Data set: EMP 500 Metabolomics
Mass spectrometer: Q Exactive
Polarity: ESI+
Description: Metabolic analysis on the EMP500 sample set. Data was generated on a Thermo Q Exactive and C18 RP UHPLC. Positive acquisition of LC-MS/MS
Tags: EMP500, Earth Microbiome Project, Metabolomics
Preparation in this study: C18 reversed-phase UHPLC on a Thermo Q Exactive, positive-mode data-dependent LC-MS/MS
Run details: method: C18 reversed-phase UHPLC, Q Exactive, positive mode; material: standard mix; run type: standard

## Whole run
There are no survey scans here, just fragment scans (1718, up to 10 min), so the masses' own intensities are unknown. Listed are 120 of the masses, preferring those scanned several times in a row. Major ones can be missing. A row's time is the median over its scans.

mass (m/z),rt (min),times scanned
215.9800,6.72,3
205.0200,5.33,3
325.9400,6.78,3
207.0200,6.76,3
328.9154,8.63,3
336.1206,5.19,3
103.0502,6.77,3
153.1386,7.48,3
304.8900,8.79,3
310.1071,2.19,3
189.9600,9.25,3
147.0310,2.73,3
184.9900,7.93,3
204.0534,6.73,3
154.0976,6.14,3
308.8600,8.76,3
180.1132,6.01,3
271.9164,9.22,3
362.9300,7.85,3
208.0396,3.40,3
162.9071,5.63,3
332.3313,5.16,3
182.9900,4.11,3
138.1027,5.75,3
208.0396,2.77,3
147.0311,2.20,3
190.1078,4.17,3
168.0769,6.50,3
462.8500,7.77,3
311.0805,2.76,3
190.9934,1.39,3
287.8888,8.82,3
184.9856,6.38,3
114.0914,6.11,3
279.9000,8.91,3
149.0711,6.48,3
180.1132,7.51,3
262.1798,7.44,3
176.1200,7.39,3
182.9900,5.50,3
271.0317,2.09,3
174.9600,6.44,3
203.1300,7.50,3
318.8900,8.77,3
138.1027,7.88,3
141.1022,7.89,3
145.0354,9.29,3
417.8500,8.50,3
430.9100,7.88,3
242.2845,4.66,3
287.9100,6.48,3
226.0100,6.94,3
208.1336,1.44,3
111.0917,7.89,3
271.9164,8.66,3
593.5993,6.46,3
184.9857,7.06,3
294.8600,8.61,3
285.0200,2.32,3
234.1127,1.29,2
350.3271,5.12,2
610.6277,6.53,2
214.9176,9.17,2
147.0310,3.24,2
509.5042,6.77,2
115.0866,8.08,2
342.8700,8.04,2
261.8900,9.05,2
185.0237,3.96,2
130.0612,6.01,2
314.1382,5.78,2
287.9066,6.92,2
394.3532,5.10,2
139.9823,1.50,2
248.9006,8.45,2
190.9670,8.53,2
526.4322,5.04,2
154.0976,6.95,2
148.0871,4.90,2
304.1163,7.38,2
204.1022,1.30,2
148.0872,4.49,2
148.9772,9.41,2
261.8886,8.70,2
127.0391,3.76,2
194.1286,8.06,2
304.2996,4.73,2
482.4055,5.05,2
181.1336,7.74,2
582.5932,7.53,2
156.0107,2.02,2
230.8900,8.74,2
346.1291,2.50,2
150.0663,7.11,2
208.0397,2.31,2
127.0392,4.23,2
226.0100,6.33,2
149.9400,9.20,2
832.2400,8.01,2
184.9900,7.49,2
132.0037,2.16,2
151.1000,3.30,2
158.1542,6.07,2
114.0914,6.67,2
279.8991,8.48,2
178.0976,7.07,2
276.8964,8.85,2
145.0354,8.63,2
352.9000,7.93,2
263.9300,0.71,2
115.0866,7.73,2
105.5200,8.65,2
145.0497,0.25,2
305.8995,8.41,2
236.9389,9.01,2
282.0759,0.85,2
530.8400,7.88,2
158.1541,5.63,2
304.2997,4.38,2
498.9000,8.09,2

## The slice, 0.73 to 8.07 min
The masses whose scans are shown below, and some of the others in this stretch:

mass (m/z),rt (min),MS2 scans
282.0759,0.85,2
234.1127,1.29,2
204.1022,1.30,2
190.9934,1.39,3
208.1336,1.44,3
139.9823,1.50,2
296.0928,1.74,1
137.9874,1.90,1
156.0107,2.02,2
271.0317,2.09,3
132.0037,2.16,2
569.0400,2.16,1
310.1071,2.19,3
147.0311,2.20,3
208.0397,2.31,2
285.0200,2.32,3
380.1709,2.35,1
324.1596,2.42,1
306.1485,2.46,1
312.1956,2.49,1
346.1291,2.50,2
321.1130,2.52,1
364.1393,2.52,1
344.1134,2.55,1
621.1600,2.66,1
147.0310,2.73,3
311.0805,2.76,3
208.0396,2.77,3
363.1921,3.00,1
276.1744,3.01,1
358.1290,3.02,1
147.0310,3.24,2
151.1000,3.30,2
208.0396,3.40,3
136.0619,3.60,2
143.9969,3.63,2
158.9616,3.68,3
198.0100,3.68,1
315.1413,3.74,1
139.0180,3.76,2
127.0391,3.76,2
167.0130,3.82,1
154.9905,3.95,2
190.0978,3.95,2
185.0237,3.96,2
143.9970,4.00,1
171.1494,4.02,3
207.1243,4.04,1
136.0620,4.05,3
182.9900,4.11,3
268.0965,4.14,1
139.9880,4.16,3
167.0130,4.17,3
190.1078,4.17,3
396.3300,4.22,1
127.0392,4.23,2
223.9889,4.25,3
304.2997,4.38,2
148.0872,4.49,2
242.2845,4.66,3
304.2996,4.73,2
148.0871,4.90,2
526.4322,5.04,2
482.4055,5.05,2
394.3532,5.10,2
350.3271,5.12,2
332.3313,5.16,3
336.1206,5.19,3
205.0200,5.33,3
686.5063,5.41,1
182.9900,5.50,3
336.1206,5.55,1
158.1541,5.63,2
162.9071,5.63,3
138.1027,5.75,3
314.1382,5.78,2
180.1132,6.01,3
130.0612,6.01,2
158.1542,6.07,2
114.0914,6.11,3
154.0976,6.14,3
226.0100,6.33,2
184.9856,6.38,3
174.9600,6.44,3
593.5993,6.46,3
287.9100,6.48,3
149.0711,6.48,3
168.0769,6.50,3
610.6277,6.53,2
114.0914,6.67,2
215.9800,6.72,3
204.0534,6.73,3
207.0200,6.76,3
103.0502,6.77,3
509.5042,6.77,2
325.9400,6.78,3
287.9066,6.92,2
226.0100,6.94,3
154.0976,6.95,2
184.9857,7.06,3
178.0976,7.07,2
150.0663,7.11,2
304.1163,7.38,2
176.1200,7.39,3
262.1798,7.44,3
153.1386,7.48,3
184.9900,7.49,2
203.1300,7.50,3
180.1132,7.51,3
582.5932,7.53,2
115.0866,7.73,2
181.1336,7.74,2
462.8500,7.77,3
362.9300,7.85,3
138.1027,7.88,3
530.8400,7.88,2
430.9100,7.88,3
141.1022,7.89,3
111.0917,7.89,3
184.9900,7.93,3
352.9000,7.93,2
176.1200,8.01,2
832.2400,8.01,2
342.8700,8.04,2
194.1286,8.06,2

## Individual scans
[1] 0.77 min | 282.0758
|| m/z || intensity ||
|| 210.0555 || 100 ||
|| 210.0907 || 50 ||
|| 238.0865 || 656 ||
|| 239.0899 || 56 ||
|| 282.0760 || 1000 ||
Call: Likely formula C16H11NO4 ([M+H]+, ion C16H12NO4+). Estimated probability 0.82.
Peak assignments: 210.0555 C13H8NO2+; 210.0907 C14H12NO+; 238.0865 C15H12NO2+; 282.0760 C16H12NO4+ precursor

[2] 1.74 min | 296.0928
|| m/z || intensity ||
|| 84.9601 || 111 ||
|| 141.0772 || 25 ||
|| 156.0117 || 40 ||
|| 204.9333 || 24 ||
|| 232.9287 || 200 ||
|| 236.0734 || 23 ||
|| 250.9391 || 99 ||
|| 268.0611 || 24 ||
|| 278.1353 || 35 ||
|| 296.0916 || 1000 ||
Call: Ion formula probably C12H19NNaO4S+. Another ion of the same compound would help confirm this.

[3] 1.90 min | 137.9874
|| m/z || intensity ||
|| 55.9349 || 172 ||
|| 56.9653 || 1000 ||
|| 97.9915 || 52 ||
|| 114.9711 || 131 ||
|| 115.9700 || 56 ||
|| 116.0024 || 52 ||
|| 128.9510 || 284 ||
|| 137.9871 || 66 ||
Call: Reads as inorganic or metal-containing ion. Estimated probability 0.80.

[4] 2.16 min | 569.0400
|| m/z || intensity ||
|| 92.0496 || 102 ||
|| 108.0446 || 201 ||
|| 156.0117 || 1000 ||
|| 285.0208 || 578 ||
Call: Possibly a dimer of the ion at 285.0208. By mass alone: 108.0446 C6H6NO+, 92.0496 C6H6N+.

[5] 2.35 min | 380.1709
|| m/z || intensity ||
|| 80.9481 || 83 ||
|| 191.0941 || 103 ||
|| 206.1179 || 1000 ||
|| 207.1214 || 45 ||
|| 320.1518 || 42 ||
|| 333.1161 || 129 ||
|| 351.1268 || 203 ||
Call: Unassigned.

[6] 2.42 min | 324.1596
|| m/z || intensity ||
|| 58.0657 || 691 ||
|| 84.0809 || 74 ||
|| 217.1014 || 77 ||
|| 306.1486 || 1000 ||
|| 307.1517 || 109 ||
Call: Likely formula C20H21NO3 ([M+H]+, ion C20H22NO3+). Estimated probability 0.87.
Peak assignments: 58.0657 C3H8N+; 84.0809 C5H10N+; 217.1014 C17H13+; 306.1486 C20H20NO2+

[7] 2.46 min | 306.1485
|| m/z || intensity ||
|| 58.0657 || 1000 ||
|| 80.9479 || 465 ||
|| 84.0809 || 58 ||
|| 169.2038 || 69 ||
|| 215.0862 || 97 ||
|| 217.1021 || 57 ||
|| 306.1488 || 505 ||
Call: Appears at about the same time as scan 6, and the two masses fit one molecule, C20H21NO3, as [M+H]+ there and [M+H-H2O]+ here. So this ion is probably C20H20NO2+.
Peak assignments: 58.0657 C3H8N+; 84.0809 C5H10N+; 215.0862 C17H11+; 217.1021 C17H13+; 306.1488 C20H20NO2+ precursor

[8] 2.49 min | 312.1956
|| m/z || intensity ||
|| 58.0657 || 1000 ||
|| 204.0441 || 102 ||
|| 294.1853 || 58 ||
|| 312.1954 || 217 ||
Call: Likely formula C20H25NO2 ([M+H]+, ion C20H26NO2+). Estimated probability 0.86.
Peak assignments: 58.0657 C3H8N+; 294.1853 C20H24NO+; 312.1954 C20H26NO2+ precursor

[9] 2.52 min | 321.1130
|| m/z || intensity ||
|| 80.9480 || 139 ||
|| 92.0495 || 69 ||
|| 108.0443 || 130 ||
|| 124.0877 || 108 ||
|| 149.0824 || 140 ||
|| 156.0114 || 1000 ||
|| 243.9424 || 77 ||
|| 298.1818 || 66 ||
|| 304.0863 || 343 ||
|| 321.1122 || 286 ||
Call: Likely formula C13H16N6O2S ([M+H]+, ion C13H17N6O2S+). Estimated probability 0.90.
Peak assignments: 92.0495 C6H6N+; 108.0443 C6H6NO+; 124.0877 C6H10N3+; 149.0824 C7H9N4+; 156.0114 C6H6NO2S+; 304.0863 C13H14N5O2S+; 321.1122 C13H17N6O2S+ precursor
Possible structures for C13H16N6O2S [M+H]+ (probability): Cc1cc(C)nc(NC(N)=NS(=O)(=O)c2ccc(N)cc2)n1 (in silico) 0.23; not listed 0.77

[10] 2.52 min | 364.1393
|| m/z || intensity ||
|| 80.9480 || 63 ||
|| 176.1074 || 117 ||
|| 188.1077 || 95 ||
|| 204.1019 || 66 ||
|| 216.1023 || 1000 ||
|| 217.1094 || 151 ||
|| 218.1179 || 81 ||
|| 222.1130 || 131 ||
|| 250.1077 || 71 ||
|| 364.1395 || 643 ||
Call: Level 4: C18H22NO7+.
Peak assignments: 176.1074 C11H14NO+; 188.1077 C12H14NO+; 204.1019 C12H14NO2+; 216.1023 C13H14NO2+; 217.1094 C13H15NO2+•; 218.1179 C13H16NO2+; 222.1130 C12H16NO3+; 250.1077 C13H16NO4+; 364.1395 C18H22NO7+ precursor

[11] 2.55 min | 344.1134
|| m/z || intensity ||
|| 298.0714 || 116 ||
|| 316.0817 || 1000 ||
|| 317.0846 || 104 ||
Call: Likely formula C18H17NO6 ([M+H]+, ion C18H18NO6+). Estimated probability 0.76.
Peak assignments: 298.0714 C16H12NO5+; 316.0817 C16H14NO6+

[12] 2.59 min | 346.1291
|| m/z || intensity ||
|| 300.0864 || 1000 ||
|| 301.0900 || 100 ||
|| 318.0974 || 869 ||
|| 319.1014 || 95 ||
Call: Likely formula C18H19NO6 ([M+H]+, ion C18H20NO6+). Estimated probability 0.95.
Peak assignments: 300.0864 C16H14NO5+; 318.0974 C16H16NO6+

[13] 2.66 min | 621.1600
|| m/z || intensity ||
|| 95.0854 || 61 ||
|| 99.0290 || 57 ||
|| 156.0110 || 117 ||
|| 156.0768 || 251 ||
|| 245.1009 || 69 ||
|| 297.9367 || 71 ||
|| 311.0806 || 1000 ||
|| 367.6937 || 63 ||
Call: By mass alone: 156.0768 C6H10N3O2+, 95.0854 C7H11+.

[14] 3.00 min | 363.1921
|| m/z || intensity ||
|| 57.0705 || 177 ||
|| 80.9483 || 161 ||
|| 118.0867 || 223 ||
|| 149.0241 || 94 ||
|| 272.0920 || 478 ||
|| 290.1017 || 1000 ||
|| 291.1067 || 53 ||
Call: By mass alone: 118.0867 C5H12NO2+, 57.0705 C4H9+. Formula candidates: C19H27N2O5+ 0.09.

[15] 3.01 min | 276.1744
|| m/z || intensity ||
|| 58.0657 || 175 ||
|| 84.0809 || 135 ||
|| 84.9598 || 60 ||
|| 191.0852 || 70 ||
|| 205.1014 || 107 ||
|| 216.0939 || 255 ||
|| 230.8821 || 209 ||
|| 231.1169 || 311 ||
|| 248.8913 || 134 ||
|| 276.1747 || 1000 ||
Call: [M+H]+ of C20H21N, probably cyclobenzaprine, CN(C)CCC=C1c2ccccc2C=Cc2ccccc21. Estimated probability 0.72.
Peak assignments: 58.0657 C3H8N+ dimethyliminium; 84.0809 C5H10N+; 191.0852 C15H11+; 205.1014 C16H13+ (*C=C1c2ccccc2C=Cc2ccccc21); 216.0939 C17H12+•; 231.1169 C18H15+; 276.1747 C20H22N+ precursor
Possible structures for C20H21N [M+H]+ (probability): cyclobenzaprine, CN(C)CCC=C1c2ccccc2C=Cc2ccccc21 0.72; not listed 0.28

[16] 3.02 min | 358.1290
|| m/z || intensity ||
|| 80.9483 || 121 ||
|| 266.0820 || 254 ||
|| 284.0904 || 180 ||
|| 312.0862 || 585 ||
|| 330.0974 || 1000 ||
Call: Likely formula C19H19NO6 ([M+H]+, ion C19H20NO6+). Estimated probability 0.87.
Peak assignments: 266.0820 C16H12NO3+; 312.0862 C17H14NO5+; 330.0974 C17H16NO6+
Possible structures for C19H19NO6 [M+H]+ (probability): CCOC(=O)c1cn2c(cc1=O)-c1cc3c(cc1CC2)OCC(O)CO3 0.10; not listed 0.90

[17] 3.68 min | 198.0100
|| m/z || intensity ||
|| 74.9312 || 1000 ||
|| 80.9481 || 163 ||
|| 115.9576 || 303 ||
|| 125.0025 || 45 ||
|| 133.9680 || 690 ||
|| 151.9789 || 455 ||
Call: Reads as inorganic or metal-containing ion. Estimated probability 0.80.

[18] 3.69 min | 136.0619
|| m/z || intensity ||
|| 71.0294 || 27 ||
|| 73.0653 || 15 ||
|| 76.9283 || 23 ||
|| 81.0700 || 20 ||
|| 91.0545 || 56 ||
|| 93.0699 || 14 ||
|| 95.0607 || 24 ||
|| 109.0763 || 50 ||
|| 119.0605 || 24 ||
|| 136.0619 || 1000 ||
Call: Ion formula probably C5H6N5+.

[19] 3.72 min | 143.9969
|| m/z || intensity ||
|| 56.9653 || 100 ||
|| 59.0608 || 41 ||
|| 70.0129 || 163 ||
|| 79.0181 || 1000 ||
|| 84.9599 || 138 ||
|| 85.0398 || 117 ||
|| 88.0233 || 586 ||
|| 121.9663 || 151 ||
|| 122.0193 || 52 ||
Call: By mass alone: 79.0181 C5H3O+.

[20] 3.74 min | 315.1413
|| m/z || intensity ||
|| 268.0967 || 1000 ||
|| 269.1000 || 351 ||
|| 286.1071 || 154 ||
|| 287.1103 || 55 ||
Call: Ion formula probably C13H24NaO7+. Another ion of the same compound would help confirm this. Much of the strong signal is not assigned to this ion.

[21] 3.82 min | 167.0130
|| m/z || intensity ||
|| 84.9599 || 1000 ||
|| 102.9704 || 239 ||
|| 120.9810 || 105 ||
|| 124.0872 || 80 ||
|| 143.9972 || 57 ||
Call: Reads as inorganic or metal-containing ion. Estimated probability 0.80.

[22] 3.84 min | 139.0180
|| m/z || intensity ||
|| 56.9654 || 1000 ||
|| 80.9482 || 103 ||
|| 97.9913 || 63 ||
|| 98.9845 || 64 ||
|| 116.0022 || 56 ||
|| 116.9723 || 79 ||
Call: Reads as inorganic or metal-containing ion. Estimated probability 0.80.

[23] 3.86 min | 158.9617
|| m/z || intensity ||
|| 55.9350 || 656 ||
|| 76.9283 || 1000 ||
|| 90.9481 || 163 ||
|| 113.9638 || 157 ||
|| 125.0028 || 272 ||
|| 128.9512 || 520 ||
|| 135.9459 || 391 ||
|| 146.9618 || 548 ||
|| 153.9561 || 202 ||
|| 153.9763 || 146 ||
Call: Reads as salt cluster ion. Estimated probability 0.80.

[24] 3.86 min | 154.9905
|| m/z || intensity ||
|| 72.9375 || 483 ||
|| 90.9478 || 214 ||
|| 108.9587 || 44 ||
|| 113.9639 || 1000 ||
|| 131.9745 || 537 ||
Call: Reads as inorganic or metal-containing ion. Estimated probability 0.80.

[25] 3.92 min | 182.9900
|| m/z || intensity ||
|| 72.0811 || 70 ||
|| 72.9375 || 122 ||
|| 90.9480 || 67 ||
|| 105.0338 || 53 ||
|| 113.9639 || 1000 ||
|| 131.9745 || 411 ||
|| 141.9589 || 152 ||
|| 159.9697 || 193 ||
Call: Reads as inorganic or metal-containing ion. Estimated probability 0.80.

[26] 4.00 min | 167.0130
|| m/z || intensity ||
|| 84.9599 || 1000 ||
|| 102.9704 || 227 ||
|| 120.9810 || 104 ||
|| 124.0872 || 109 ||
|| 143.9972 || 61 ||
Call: Reads as inorganic or metal-containing ion. Estimated probability 0.80.

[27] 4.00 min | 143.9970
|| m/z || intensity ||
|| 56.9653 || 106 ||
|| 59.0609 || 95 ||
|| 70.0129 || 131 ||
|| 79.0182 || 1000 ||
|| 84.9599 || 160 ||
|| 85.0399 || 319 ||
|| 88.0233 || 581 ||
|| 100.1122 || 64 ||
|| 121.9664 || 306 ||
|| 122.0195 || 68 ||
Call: By mass alone: 79.0182 C5H3O+.

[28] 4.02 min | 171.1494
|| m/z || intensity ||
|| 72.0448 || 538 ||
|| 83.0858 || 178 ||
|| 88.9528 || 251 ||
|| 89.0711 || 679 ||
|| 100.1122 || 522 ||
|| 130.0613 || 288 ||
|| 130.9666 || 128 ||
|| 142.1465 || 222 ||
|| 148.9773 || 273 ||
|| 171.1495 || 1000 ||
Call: Likely formula C9H18N2O ([M+H]+, ion C9H19N2O+). Estimated probability 0.78.
Peak assignments: 72.0448 C3H6NO+; 83.0858 C6H11+; 89.0711 C3H9N2O+; 100.1122 C6H14N+; 171.1495 C9H19N2O+ precursor
Possible structures for C9H18N2O [M+H]+ (probability): 2-amino-N-cyclohexylpropanamide, CC(N)C(=O)NC1CCCCC1 0.24; 1-Cyclohexyl-3-ethylurea, CCNC(=O)NC1CCCCC1 0.12; not listed 0.64

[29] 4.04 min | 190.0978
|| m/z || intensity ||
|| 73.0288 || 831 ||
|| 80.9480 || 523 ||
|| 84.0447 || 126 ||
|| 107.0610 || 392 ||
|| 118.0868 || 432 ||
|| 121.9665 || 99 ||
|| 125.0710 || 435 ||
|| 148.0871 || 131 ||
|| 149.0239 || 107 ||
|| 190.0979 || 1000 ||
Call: The ion is C10H12N3O+. This scan alone may not settle the call.

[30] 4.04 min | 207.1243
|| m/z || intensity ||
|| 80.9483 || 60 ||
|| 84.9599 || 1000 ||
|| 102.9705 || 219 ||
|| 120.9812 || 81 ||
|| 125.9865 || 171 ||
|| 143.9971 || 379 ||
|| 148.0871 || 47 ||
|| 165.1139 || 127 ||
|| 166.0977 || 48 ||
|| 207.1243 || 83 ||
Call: Ion formula probably C10H15N4O+. Another ion of the same compound would help confirm this. Much of the strong signal is not assigned to this ion.

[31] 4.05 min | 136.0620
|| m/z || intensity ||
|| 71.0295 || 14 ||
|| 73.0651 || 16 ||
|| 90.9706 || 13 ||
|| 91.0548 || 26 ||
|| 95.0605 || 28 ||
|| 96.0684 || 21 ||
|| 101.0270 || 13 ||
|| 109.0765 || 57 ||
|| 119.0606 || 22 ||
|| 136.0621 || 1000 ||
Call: Ion formula probably C5H6N5+.

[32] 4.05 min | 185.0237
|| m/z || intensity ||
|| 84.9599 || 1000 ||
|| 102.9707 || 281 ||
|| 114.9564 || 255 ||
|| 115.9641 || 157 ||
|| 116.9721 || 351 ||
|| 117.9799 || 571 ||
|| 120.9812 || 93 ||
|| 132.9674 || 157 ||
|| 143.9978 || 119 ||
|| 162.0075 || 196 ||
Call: Reads as inorganic or metal-containing ion. Estimated probability 0.80.

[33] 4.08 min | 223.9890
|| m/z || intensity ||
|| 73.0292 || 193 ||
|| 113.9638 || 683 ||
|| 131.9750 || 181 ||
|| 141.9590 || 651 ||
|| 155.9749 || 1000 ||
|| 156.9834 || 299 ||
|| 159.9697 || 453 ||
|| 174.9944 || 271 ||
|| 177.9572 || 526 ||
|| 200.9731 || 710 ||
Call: Reads as inorganic or metal-containing ion. Estimated probability 0.80.

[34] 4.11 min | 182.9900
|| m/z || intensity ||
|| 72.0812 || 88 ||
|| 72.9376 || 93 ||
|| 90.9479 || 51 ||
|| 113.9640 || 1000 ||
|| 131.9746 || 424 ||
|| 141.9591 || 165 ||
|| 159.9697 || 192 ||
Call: Reads as inorganic or metal-containing ion. Estimated probability 0.80.

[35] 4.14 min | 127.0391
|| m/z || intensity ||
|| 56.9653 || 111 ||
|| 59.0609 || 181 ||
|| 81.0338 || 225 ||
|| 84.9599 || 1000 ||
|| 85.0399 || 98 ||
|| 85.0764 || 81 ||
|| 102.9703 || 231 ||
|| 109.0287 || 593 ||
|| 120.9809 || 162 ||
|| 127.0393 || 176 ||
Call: Ion formula probably C6H7O3+.

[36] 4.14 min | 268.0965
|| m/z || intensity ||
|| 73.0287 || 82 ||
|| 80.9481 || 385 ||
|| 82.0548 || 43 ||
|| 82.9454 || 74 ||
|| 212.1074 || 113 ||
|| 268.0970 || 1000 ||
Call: Ion formula probably C16H14NO3+. This scan alone may not settle the call.

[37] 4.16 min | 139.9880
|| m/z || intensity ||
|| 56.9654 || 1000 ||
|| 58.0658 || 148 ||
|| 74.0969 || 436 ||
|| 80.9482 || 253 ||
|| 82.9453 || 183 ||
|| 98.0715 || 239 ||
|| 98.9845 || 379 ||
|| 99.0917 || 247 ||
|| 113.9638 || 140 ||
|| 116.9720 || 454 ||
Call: Reads as inorganic or metal-containing ion. This scan alone may not settle the call. Estimated probability 0.78.

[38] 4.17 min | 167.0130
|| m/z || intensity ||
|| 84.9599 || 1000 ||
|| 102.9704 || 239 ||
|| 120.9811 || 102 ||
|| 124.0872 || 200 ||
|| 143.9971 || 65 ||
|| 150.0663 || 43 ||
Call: Reads as inorganic or metal-containing ion. Estimated probability 0.80.

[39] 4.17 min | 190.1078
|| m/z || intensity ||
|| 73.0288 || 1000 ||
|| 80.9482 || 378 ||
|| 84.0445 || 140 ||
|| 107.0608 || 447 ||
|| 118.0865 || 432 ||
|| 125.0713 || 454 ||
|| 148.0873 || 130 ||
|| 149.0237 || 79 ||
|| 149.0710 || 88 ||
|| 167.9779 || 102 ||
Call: Ion formula probably C8H16NO4+. This scan alone may not settle the call. Estimated probability 0.75.
Peak assignments: 73.0288 C3H5O2+; 84.0445 C4H6NO+; 118.0865 C5H12NO2+

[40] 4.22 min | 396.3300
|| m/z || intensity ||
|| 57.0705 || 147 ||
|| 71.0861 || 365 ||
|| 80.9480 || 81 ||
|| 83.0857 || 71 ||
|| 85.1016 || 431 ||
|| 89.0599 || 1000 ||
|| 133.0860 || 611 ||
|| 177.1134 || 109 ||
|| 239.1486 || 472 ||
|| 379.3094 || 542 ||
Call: [M+NH4]+ of C20H42O6; a weak lead is 2-[2-[2-[2-(2-decoxyethoxy)ethoxy]ethoxy]ethoxy]ethanol, CCCCCCCCCCOCCOCCOCCOCCOCCO or something close to it. Estimated probability 0.51.
Peak assignments: 57.0705 C4H9+; 71.0861 C5H11+; 83.0857 C6H11+; 85.1016 C6H13+; 89.0599 C4H9O2+; 133.0860 C6H13O3+; 177.1134 C8H17O4+; 239.1486 C10H23O6+

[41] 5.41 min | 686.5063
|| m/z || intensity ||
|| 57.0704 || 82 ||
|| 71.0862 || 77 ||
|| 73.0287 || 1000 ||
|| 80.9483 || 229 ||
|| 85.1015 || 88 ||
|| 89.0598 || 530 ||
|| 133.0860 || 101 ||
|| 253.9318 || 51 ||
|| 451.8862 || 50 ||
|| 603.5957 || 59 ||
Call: Likely formula C34H68O12 ([M+NH4]+, ion C34H72NO12+). This scan alone may not settle the call. Estimated probability 0.87.
Peak assignments: 57.0704 C4H9+; 71.0862 C5H11+; 73.0287 C3H5O2+; 85.1015 C6H13+; 89.0598 C4H9O2+; 133.0860 C6H13O3+
Possible structures for C34H68O12 [M+NH4]+ (probability): CCCCCCCCCCCCCOCCOCCOCCOCCOCCOCCOCCOCCOCCOCCC(=O)O 0.14; CCCCCCCCCCCCCOCCOCCOCCOCCOCCOCCOCCOCCOCCOCCOC=O (in silico) 0.10; not listed 0.76

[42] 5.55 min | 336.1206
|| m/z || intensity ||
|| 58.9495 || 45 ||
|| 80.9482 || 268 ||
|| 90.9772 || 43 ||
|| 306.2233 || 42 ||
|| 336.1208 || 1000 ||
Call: Ion formula probably C18H19NNaO4+. This scan alone may not settle the call.

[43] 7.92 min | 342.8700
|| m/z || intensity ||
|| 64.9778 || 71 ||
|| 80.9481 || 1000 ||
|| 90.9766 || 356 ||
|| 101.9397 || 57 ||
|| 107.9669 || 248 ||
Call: Reads as salt cluster ion (C3H3O6Cl2Na6+). Estimated probability 0.95.

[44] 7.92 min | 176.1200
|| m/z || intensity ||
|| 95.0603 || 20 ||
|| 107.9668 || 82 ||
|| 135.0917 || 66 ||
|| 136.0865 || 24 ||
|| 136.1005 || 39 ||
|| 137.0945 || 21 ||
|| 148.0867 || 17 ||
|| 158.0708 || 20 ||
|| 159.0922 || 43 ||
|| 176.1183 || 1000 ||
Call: Ion formula probably C10H14N3+. Estimated probability 0.89.
Peak assignments: 95.0603 C5H7N2+; 135.0917 C8H11N2+; 136.0865 C7H10N3+; 136.1005 C8H12N2+•; 148.0867 C8H10N3+; 159.0922 C10H11N2+; 176.1183 C10H14N3+ precursor

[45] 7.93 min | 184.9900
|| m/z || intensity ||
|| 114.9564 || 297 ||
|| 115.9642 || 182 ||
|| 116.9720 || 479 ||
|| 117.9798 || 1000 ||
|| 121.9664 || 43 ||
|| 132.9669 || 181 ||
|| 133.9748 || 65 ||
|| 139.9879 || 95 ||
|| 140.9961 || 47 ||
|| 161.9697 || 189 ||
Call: Reads as inorganic or metal-containing ion. Estimated probability 0.80.

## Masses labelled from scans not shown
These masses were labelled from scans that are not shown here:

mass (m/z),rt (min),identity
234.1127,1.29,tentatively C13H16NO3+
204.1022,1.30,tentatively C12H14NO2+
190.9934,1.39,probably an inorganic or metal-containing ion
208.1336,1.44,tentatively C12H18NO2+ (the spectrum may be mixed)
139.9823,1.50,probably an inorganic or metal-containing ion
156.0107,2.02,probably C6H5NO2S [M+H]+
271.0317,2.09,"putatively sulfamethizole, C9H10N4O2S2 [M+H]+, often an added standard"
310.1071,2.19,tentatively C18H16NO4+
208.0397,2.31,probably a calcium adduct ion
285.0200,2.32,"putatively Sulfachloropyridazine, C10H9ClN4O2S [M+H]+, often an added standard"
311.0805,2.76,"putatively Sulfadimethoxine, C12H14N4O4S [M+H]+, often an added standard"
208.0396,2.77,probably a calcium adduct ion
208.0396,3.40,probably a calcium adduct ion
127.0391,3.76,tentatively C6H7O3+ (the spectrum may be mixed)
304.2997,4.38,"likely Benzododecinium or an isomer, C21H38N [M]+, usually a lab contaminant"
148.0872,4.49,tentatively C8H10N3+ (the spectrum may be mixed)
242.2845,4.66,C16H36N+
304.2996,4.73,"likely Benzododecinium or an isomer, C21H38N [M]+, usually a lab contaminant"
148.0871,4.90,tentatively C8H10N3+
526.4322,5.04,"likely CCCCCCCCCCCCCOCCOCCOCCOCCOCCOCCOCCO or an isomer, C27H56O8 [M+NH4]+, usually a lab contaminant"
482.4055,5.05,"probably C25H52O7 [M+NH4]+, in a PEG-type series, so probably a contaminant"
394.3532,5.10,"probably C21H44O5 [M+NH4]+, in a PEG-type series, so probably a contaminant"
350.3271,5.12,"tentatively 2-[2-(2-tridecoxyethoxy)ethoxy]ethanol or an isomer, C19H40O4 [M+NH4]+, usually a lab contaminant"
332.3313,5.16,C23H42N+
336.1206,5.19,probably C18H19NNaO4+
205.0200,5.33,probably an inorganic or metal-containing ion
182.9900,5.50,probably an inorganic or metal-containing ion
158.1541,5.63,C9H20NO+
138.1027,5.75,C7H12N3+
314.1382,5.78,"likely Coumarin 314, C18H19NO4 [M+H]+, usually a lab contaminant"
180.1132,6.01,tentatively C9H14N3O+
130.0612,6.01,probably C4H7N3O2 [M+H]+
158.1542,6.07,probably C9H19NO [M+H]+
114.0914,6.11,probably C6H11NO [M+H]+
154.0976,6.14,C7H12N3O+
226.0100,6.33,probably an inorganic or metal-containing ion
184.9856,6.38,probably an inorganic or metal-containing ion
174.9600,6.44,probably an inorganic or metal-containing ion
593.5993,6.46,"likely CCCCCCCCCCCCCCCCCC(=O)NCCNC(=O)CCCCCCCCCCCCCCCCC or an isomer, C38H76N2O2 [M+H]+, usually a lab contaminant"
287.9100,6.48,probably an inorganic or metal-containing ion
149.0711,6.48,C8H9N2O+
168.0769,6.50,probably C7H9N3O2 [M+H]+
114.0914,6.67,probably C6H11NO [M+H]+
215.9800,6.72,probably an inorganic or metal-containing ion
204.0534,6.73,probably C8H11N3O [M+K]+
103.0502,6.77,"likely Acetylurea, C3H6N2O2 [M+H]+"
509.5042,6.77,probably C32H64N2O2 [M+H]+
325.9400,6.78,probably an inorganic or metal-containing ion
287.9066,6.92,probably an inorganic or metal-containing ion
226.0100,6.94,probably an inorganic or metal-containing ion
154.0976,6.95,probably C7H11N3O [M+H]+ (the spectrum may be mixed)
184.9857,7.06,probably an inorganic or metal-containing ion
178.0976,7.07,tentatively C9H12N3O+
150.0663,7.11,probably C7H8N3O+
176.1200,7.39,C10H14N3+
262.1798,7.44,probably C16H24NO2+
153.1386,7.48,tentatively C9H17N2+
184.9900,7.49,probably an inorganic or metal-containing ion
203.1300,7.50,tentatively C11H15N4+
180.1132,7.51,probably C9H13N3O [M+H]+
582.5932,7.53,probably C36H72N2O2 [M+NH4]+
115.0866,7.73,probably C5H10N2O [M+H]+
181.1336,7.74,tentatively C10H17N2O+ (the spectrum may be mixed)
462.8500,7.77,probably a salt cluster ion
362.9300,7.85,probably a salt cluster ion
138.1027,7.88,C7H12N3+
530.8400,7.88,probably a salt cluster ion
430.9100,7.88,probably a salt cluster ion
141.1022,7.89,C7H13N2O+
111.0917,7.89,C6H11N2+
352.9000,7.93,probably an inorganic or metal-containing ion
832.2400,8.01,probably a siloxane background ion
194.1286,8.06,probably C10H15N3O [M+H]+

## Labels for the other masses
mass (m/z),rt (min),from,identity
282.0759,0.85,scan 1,probably C16H11NO4 [M+H]+
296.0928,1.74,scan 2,tentatively C12H19NNaO4S+
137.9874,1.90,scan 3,probably an inorganic or metal-containing ion
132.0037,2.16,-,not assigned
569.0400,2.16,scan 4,not assigned
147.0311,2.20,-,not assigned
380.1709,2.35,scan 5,not assigned
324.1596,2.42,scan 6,probably C20H21NO3 [M+H]+
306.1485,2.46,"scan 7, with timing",probably [M+H-H2O]+ of the molecule that gives 324.1596 (C20H21NO3)
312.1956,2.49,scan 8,probably C20H25NO2 [M+H]+
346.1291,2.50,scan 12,probably C18H19NO6 [M+H]+
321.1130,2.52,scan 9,probably C13H16N6O2S [M+H]+
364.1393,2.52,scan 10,C18H22NO7+
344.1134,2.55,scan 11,probably C18H17NO6 [M+H]+
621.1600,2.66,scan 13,not assigned
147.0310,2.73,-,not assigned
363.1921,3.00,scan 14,not assigned
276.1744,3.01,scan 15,"likely cyclobenzaprine, C20H21N [M+H]+"
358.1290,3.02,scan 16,probably C19H19NO6 [M+H]+
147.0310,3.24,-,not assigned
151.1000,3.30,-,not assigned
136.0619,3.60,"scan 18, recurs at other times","tentatively C5H6N5+ (perhaps background, or a peak's tail)"
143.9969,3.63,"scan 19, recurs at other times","not assigned (perhaps background, or a peak's tail)"
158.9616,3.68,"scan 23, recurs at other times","probably a salt cluster ion (perhaps background, or a peak's tail)"
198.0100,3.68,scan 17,probably an inorganic or metal-containing ion
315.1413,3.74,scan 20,tentatively C13H24NaO7+ (the spectrum may be mixed)
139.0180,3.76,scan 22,probably an inorganic or metal-containing ion
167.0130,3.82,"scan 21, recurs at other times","probably an inorganic or metal-containing ion (perhaps background, or a peak's tail)"
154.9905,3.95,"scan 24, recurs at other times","probably an inorganic or metal-containing ion (perhaps background, or a peak's tail)"
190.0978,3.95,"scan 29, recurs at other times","probably C10H12N3O+ (perhaps background, or a peak's tail)"
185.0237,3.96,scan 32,probably an inorganic or metal-containing ion
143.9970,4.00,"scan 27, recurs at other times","not assigned (perhaps background, or a peak's tail)"
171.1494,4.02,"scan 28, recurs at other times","probably C9H18N2O [M+H]+ (perhaps background, or a peak's tail)"
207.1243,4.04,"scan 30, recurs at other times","tentatively C10H15N4O+ (the spectrum may be mixed) (perhaps background, or a peak's tail)"
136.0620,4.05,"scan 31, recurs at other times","tentatively C5H6N5+ (perhaps background, or a peak's tail)"
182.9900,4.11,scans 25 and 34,probably an inorganic or metal-containing ion
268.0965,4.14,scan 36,tentatively C16H14NO3+
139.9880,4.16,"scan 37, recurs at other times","probably an inorganic or metal-containing ion (perhaps background, or a peak's tail)"
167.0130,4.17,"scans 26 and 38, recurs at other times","probably an inorganic or metal-containing ion (perhaps background, or a peak's tail)"
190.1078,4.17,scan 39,tentatively C8H16NO4+
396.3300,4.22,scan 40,"tentatively 2-[2-[2-[2-(2-decoxyethoxy)ethoxy]ethoxy]ethoxy]ethanol or an isomer, C20H42O6 [M+NH4]+, usually a lab contaminant"
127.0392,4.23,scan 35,tentatively C6H7O3+
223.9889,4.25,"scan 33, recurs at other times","probably an inorganic or metal-containing ion (perhaps background, or a peak's tail)"
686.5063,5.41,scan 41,probably C34H68O12 [M+NH4]+
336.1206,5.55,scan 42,tentatively C18H19NNaO4+
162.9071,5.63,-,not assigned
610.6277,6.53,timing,"probably [M+NH4]+ of the molecule that gives 593.5993 (C38H76N2O2), usually a lab contaminant"
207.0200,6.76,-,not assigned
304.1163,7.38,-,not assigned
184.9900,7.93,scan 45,probably an inorganic or metal-containing ion
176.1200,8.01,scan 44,tentatively C10H14N3+
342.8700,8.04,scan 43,probably a salt cluster ion

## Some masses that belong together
- At 2.42 min, 2 masses probably come from one molecule, C20H21NO3: 324.1596 [M+H]+ and 306.1485 [M+H-H2O]+.
- At 6.46 min, 2 masses probably come from one molecule, likely CCCCCCCCCCCCCCCCCC(=O)NCCNC(=O)CCCCCCCCCCCCCCCCC or an isomer (C38H76N2O2), usually a lab contaminant: 593.5993 [M+H]+ and 610.6277 [M+NH4]+.